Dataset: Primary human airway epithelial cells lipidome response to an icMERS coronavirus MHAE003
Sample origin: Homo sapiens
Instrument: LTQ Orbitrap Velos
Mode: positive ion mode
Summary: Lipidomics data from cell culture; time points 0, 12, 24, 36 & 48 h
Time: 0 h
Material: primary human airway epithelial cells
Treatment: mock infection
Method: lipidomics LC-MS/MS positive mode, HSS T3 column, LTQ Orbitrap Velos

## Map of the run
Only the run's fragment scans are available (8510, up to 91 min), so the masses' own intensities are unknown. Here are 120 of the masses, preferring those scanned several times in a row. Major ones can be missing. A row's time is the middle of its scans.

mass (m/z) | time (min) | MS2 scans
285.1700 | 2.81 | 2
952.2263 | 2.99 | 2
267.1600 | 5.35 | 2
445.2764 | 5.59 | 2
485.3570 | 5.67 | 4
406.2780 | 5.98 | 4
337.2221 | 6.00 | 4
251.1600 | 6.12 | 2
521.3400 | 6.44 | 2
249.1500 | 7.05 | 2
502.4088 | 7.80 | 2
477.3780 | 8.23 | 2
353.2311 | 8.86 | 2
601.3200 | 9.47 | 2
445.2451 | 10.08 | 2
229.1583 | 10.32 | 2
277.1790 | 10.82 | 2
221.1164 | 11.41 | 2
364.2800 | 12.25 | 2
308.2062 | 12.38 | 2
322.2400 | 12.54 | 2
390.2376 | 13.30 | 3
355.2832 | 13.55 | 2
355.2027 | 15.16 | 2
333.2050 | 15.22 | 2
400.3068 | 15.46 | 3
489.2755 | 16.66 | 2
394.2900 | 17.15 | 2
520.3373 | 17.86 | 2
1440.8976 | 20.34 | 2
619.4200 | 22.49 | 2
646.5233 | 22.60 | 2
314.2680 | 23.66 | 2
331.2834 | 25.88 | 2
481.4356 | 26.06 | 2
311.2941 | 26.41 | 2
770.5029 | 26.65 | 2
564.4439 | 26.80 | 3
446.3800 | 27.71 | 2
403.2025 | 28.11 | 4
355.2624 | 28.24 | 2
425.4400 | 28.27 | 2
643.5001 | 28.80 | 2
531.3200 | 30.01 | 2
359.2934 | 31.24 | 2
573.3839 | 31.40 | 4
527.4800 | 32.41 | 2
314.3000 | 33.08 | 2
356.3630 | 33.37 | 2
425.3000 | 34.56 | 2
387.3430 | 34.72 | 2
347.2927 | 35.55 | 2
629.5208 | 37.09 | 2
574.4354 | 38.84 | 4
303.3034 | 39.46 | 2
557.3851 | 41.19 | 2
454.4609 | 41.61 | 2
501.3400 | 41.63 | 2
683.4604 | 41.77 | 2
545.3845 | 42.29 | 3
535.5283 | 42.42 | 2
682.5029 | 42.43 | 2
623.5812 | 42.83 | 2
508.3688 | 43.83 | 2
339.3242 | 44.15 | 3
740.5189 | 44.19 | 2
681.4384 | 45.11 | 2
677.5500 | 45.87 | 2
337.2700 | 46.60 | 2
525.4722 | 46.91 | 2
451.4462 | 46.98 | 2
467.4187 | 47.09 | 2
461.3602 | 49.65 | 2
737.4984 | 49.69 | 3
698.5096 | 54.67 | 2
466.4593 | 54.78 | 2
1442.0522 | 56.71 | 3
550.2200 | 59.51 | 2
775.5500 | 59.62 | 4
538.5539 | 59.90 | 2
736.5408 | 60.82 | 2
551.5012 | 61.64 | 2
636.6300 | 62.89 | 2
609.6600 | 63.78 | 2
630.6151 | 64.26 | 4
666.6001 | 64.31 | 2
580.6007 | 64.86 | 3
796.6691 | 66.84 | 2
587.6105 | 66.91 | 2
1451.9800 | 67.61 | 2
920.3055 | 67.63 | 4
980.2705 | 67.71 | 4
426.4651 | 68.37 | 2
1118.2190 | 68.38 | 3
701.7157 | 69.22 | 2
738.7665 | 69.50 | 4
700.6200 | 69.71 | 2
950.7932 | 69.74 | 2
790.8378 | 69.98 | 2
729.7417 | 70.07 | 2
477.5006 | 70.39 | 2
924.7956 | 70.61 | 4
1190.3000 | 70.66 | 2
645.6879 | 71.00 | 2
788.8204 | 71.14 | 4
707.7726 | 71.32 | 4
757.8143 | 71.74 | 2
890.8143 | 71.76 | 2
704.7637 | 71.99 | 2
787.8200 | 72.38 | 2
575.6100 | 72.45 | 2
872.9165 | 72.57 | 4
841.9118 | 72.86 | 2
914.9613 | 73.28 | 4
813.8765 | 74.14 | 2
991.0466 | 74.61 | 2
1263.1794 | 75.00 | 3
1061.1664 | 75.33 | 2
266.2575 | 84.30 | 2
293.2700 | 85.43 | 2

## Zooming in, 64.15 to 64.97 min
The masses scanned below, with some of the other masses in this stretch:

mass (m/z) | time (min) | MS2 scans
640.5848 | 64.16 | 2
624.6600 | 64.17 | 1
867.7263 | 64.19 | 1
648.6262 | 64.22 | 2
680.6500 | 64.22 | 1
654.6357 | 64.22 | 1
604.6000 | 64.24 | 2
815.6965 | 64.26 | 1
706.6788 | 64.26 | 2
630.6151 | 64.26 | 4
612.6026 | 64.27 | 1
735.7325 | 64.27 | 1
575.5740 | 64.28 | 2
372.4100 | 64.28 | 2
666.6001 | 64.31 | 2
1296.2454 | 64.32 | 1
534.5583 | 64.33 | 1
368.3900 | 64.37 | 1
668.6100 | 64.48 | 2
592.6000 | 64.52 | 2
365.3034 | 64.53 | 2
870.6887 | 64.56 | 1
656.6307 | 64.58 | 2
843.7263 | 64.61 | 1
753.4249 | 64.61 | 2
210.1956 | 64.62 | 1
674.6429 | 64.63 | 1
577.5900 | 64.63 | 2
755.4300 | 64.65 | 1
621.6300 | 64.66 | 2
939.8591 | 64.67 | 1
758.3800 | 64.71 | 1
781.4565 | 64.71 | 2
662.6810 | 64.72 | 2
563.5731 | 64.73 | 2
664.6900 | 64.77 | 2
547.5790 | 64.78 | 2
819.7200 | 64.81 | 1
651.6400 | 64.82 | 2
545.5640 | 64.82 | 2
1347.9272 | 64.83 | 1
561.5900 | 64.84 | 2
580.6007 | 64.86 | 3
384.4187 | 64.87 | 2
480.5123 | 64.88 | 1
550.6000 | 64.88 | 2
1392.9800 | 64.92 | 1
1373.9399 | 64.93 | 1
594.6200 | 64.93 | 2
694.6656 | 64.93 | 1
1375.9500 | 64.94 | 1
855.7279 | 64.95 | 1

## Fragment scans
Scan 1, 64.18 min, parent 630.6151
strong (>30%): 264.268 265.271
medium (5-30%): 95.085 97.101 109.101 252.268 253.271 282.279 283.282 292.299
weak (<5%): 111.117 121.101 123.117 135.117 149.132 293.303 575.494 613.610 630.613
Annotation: Lipid: Cer 18:1;O2/24:1 (C42H81NO3, [M+H-H2O]+). Double-bond positions are not determined.
Peak formulas, by exact mass:
m/z 95.085 C7H11+
m/z 97.101 C7H13+
m/z 109.101 C8H13+
m/z 121.101 C9H13+
m/z 135.117 C10H15+
m/z 252.268 C17H34N+
m/z 264.268 C18H34N+
m/z 282.279 C18H36NO+
m/z 292.299 C20H38N+
m/z 630.613 C42H80NO2+ (precursor)

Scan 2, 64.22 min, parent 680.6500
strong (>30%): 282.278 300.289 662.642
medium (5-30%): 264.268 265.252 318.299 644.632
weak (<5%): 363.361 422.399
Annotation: Tentatively the lipid Cer 43:1;O3 (C43H85NO4, [M+H]+).
Peak formulas, by exact mass:
m/z 264.268 C18H34N+
m/z 265.252 C18H33O+
m/z 282.278 C18H36NO+
m/z 300.289 C18H38NO2+
m/z 318.299 C18H40NO3+
m/z 644.632 C43H82NO2+ loss of 2 H2O
m/z 662.642 C43H84NO3+ loss of H2O

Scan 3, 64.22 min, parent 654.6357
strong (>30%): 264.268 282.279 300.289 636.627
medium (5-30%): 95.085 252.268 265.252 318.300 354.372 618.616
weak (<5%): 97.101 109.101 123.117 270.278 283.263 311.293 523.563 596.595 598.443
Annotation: Probably Cer 41:0;O3, C41H83NO4, as [M+H]+.
Peak formulas, by exact mass:
m/z 95.085 C7H11+
m/z 109.101 C8H13+
m/z 252.268 C17H34N+
m/z 264.268 C18H34N+
m/z 265.252 C18H33O+
m/z 282.279 C18H36NO+
m/z 300.289 C18H38NO2+
m/z 318.300 C18H40NO3+
m/z 354.372 C23H48NO+
m/z 596.595 C38H78NO3+ loss of C3H6O
m/z 618.616 C41H80NO2+ loss of 2 H2O
m/z 636.627 C41H82NO3+ loss of H2O

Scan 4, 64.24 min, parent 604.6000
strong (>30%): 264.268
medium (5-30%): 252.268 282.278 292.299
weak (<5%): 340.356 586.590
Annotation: The fragments point to ceramide: Cer 18:1;O2/22:0, C40H79NO3, [M+H-H2O]+.
Peak formulas, by exact mass:
m/z 252.268 C17H34N+
m/z 264.268 C18H34N+
m/z 282.278 C18H36NO+
m/z 292.299 C20H38N+

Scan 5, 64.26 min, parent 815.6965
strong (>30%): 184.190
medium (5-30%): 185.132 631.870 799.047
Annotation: Tentative composition C47H96N2O6P+. Much of the strong signal is not assigned to this ion.

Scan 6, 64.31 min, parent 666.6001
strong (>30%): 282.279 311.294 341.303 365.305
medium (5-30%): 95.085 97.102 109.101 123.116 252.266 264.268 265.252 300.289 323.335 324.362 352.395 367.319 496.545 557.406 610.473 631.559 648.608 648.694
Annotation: Composition C41H80NO5+; not identified further. Likely class: Glycerolipids.
Peak formulas, by exact mass:
m/z 95.085 C7H11+
m/z 97.102 C7H13+
m/z 109.101 C8H13+
m/z 123.116 C9H15+
m/z 252.266 C17H34N+
m/z 264.268 C18H34N+
m/z 265.252 C18H33O+
m/z 282.279 C18H36NO+
m/z 300.289 C18H38NO2+
m/z 311.294 C20H39O2+
m/z 324.362 C22H46N+
m/z 341.303 C21H41O3+
m/z 352.395 C24H50N+
m/z 365.305 C23H41O3+
m/z 367.319 C23H43O3+
m/z 496.545 C33H70NO+ loss of C8H10O4

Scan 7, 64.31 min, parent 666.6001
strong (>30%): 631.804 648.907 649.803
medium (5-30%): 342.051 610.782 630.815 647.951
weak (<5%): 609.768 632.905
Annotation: Composition C41H80NO5+; not identified further. A better scan would help confirm this. Much of the strong signal is not assigned to this ion.

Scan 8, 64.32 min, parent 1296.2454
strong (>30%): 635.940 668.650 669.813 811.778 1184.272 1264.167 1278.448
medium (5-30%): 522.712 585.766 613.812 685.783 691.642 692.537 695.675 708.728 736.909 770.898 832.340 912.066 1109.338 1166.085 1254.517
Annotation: Tentative composition C84H163N2O6+. Another ion of the same compound would help confirm this. Much of the strong signal is not assigned to this ion.

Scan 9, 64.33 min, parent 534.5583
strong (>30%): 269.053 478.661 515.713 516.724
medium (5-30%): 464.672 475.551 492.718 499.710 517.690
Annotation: Composition C36H72NO+; not identified further. A better scan would help confirm this.

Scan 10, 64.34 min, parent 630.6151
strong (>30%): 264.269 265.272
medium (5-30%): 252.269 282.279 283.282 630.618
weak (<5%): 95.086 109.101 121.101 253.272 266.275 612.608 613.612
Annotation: Lipid: Cer 18:1;O2/24:1 (C42H81NO3, [M+H-H2O]+).
Peak formulas, by exact mass:
m/z 252.269 C17H34N+
m/z 264.269 C18H34N+
m/z 282.279 C18H36NO+
m/z 630.618 C42H80NO2+ (precursor)

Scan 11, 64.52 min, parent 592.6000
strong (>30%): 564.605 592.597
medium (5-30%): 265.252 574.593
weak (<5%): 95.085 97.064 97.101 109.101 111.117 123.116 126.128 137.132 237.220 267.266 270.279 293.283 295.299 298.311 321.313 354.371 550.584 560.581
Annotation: Composition C39H78NO2+; not identified further.
Peak formulas, by exact mass:
m/z 95.085 C7H11+
m/z 97.064 C6H9O+
m/z 97.101 C7H13+
m/z 109.101 C8H13+
m/z 111.117 C8H15+
m/z 123.116 C9H15+
m/z 126.128 C8H16N+
m/z 237.220 C16H29O+
m/z 265.252 C18H33O+
m/z 267.266 C18H35O+
m/z 293.283 C20H37O+
m/z 295.299 C20H39O+
m/z 298.311 C19H40NO+
m/z 321.313 C22H41O+
m/z 354.371 C23H48NO+
m/z 564.605 C38H78NO+ loss of CO
m/z 574.593 C39H76NO+ loss of H2O
m/z 592.597 C39H78NO2+ (precursor)

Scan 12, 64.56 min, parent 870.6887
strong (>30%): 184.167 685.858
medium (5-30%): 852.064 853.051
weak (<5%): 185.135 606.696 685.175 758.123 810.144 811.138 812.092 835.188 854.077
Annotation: Tentative composition C50H97NO8P+. A better scan would help confirm this. Much of the strong signal is not assigned to this ion.

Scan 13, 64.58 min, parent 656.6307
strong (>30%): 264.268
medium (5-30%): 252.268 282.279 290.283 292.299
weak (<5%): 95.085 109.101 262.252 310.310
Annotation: Lipid: Cer 18:1;O2/26:2 (C44H83NO3, [M+H-H2O]+). Double-bond positions are not determined.
Peak formulas, by exact mass:
m/z 252.268 C17H34N+
m/z 264.268 C18H34N+
m/z 282.279 C18H36NO+
m/z 290.283 C20H36N+
m/z 292.299 C20H38N+

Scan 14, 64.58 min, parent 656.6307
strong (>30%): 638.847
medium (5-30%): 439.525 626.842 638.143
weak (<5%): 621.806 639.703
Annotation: Tentative composition C44H82NO2+. A better scan would help confirm this. Much of the strong signal is not assigned to this ion.

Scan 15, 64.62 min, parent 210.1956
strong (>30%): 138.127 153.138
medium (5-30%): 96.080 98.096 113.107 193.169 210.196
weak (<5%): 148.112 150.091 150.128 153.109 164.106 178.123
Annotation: C12H24N3+; most likely C12H23N3 as [M+H]+. No structure assigned.
Peak formulas, by exact mass:
m/z 96.080 C6H10N+ loss of C6H14N2
m/z 98.096 C6H12N+ loss of C6H12N2
m/z 113.107 C6H13N2+ loss of C6H11N
m/z 138.127 C9H16N+ loss of C3H8N2
m/z 153.138 C9H17N2+ loss of C3H7N
m/z 193.169 C12H21N2+ loss of NH3
m/z 210.196 C12H24N3+ (precursor)

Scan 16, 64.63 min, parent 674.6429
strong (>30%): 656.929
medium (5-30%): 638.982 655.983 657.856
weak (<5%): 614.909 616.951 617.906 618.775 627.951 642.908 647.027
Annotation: Tentative composition C44H84NO3+. A better scan would help confirm this.

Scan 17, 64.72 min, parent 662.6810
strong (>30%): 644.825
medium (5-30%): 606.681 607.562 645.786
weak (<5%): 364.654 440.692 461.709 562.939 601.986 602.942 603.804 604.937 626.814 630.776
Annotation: Reads as inorganic or metal-containing ion. A better scan would help confirm this.

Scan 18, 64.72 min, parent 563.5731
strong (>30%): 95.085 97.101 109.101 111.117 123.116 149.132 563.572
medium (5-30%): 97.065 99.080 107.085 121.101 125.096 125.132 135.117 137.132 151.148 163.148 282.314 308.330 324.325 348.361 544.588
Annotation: C38H75O2+; most likely C38H74O2 as [M+H]+. No structure assigned.
Peak formulas, by exact mass:
m/z 95.085 C7H11+
m/z 97.065 C6H9O+
m/z 97.101 C7H13+
m/z 99.080 C6H11O+
m/z 107.085 C8H11+
m/z 109.101 C8H13+
m/z 111.117 C8H15+
m/z 121.101 C9H13+
m/z 123.116 C9H15+
m/z 125.096 C8H13O+
m/z 125.132 C9H17+
m/z 135.117 C10H15+
m/z 137.132 C10H17+
m/z 149.132 C11H17+
m/z 151.148 C11H19+
m/z 163.148 C12H19+
m/z 563.572 C38H75O2+ (precursor)

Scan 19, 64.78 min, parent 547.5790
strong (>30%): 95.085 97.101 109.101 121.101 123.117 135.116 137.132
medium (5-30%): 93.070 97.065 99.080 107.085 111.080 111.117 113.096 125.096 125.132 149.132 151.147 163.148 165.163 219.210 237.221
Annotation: Tentative composition C38H75O+.
Peak formulas, by exact mass:
m/z 93.070 C7H9+
m/z 95.085 C7H11+
m/z 97.065 C6H9O+
m/z 97.101 C7H13+
m/z 99.080 C6H11O+
m/z 107.085 C8H11+
m/z 109.101 C8H13+
m/z 111.080 C7H11O+
m/z 111.117 C8H15+
m/z 113.096 C7H13O+
m/z 121.101 C9H13+
m/z 123.117 C9H15+
m/z 125.096 C8H13O+
m/z 125.132 C9H17+
m/z 135.116 C10H15+
m/z 137.132 C10H17+
m/z 149.132 C11H17+
m/z 151.147 C11H19+
m/z 163.148 C12H19+
m/z 165.163 C12H21+
m/z 219.210 C16H27+
m/z 237.221 C16H29O+

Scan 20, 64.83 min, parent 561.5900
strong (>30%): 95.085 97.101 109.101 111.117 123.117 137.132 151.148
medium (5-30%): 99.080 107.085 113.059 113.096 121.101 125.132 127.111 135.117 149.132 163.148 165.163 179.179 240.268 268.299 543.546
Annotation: Small ions: 165.163 C12H21+, 163.148 C12H19+, 151.148 C11H19+, 149.132 C11H17+, 137.132 C10H17+, 135.117 C10H15+, 125.132 C9H17+, 123.117 C9H15+, 121.101 C9H13+, 111.117 C8H15+, 109.101 C8H13+, 107.085 C8H11+, 97.101 C7H13+, 95.085 C7H11+. No confident formula. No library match.

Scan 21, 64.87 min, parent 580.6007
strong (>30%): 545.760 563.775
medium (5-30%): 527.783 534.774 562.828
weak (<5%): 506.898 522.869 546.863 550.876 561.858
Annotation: Tentative composition C38H78NO2+. A better scan would help confirm this. Much of the strong signal is not assigned to this ion.

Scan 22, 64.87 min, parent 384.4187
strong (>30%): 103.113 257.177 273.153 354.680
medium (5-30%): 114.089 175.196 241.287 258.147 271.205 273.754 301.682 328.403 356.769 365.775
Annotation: Composition C25H54NO+; not identified further. A better scan would help confirm this. Much of the strong signal is not assigned to this ion.

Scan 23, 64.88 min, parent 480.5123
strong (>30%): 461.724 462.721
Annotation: Tentative composition C32H66NO+. A better scan would help confirm this.

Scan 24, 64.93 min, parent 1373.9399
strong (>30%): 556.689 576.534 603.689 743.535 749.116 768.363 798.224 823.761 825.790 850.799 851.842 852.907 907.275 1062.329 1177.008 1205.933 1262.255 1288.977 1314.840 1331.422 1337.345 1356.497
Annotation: Tentative composition C75H139O17P2+. Another ion of the same compound would help confirm this. Much of the strong signal is not assigned to this ion.

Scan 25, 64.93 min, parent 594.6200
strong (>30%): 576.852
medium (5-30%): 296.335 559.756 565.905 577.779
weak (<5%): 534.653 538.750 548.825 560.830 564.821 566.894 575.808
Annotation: Reads as inorganic or metal-containing ion.

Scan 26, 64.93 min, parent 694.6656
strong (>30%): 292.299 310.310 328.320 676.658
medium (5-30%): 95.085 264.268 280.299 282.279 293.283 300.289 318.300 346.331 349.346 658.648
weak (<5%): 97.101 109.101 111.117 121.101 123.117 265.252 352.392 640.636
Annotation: C44H88NO4+; most likely C44H87NO4 as [M+H]+. No structure assigned. Likely class: Sphingolipids.
Peak formulas, by exact mass:
m/z 95.085 C7H11+
m/z 97.101 C7H13+
m/z 109.101 C8H13+
m/z 264.268 C18H34N+
m/z 280.299 C19H38N+
m/z 282.279 C18H36NO+
m/z 292.299 C20H38N+
m/z 293.283 C20H37O+
m/z 300.289 C18H38NO2+
m/z 310.310 C20H40NO+
m/z 318.300 C18H40NO3+
m/z 328.320 C20H42NO2+
m/z 346.331 C20H44NO3+
m/z 349.346 C24H45O+
m/z 658.648 C44H84NO2+ loss of 2 H2O
m/z 676.658 C44H86NO3+ loss of H2O

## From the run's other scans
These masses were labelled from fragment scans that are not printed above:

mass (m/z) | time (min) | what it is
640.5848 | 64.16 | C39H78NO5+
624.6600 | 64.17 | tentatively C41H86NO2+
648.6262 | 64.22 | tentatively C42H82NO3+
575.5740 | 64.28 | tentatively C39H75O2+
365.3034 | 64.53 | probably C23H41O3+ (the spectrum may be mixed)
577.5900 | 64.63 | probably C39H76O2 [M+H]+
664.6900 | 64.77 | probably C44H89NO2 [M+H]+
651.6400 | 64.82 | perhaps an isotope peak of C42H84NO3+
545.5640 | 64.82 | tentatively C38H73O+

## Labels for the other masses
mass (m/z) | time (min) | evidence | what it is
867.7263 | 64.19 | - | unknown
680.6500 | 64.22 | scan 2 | tentatively Cer 43:1;O3, C43H85NO4 [M+H]+
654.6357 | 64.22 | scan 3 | likely Cer 41:0;O3, C41H83NO4 [M+H]+
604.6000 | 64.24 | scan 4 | Cer 18:1;O2/22:0, C40H79NO3 [M+H-H2O]+
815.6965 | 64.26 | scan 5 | tentatively C47H96N2O6P+ (the spectrum may be mixed)
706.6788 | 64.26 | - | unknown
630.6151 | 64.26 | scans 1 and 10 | Cer 18:1;O2/24:1, C42H81NO3 [M+H-H2O]+
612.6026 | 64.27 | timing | probably [M+H-2H2O]+ of the molecule that gives 630.6151 (Cer 18:1;O2/24:1)
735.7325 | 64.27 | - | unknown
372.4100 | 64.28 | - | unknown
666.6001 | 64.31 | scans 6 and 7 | C41H80NO5+
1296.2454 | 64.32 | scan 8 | tentatively C84H163N2O6+ (the spectrum may be mixed)
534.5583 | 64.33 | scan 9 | probably C36H72NO+
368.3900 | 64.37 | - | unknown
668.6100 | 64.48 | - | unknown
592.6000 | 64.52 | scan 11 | C39H78NO2+
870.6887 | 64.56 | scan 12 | tentatively C50H97NO8P+ (the spectrum may be mixed)
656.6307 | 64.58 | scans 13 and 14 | Cer 18:1;O2/26:2, C44H83NO3 [M+H-H2O]+
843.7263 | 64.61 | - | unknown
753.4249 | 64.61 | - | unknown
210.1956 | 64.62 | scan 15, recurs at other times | probably C12H23N3 [M+H]+ (perhaps background, or a peak's tail)
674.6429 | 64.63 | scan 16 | tentatively C44H84NO3+
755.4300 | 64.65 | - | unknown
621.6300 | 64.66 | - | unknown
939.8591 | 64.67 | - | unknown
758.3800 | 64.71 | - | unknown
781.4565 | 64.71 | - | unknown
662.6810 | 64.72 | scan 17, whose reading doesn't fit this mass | unknown
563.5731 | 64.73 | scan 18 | probably C38H74O2 [M+H]+
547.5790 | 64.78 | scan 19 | tentatively C38H75O+
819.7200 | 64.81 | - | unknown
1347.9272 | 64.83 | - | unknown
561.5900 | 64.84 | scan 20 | unknown
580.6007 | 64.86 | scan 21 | tentatively C38H78NO2+ (the spectrum may be mixed)
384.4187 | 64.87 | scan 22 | probably C25H54NO+ (the spectrum may be mixed)
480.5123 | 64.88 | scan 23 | tentatively C32H66NO+
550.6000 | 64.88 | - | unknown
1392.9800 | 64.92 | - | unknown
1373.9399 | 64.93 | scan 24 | tentatively C75H139O17P2+ (the spectrum may be mixed)
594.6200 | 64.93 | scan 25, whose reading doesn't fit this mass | unknown
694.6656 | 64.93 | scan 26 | probably C44H87NO4 [M+H]+
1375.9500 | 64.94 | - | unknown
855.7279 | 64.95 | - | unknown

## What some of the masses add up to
- At 64.26 min, 2 masses probably come from one molecule, Cer 18:1;O2/24:1 (C42H81NO3): 630.6151 [M+H-H2O]+ and 612.6026 [M+H-2H2O]+.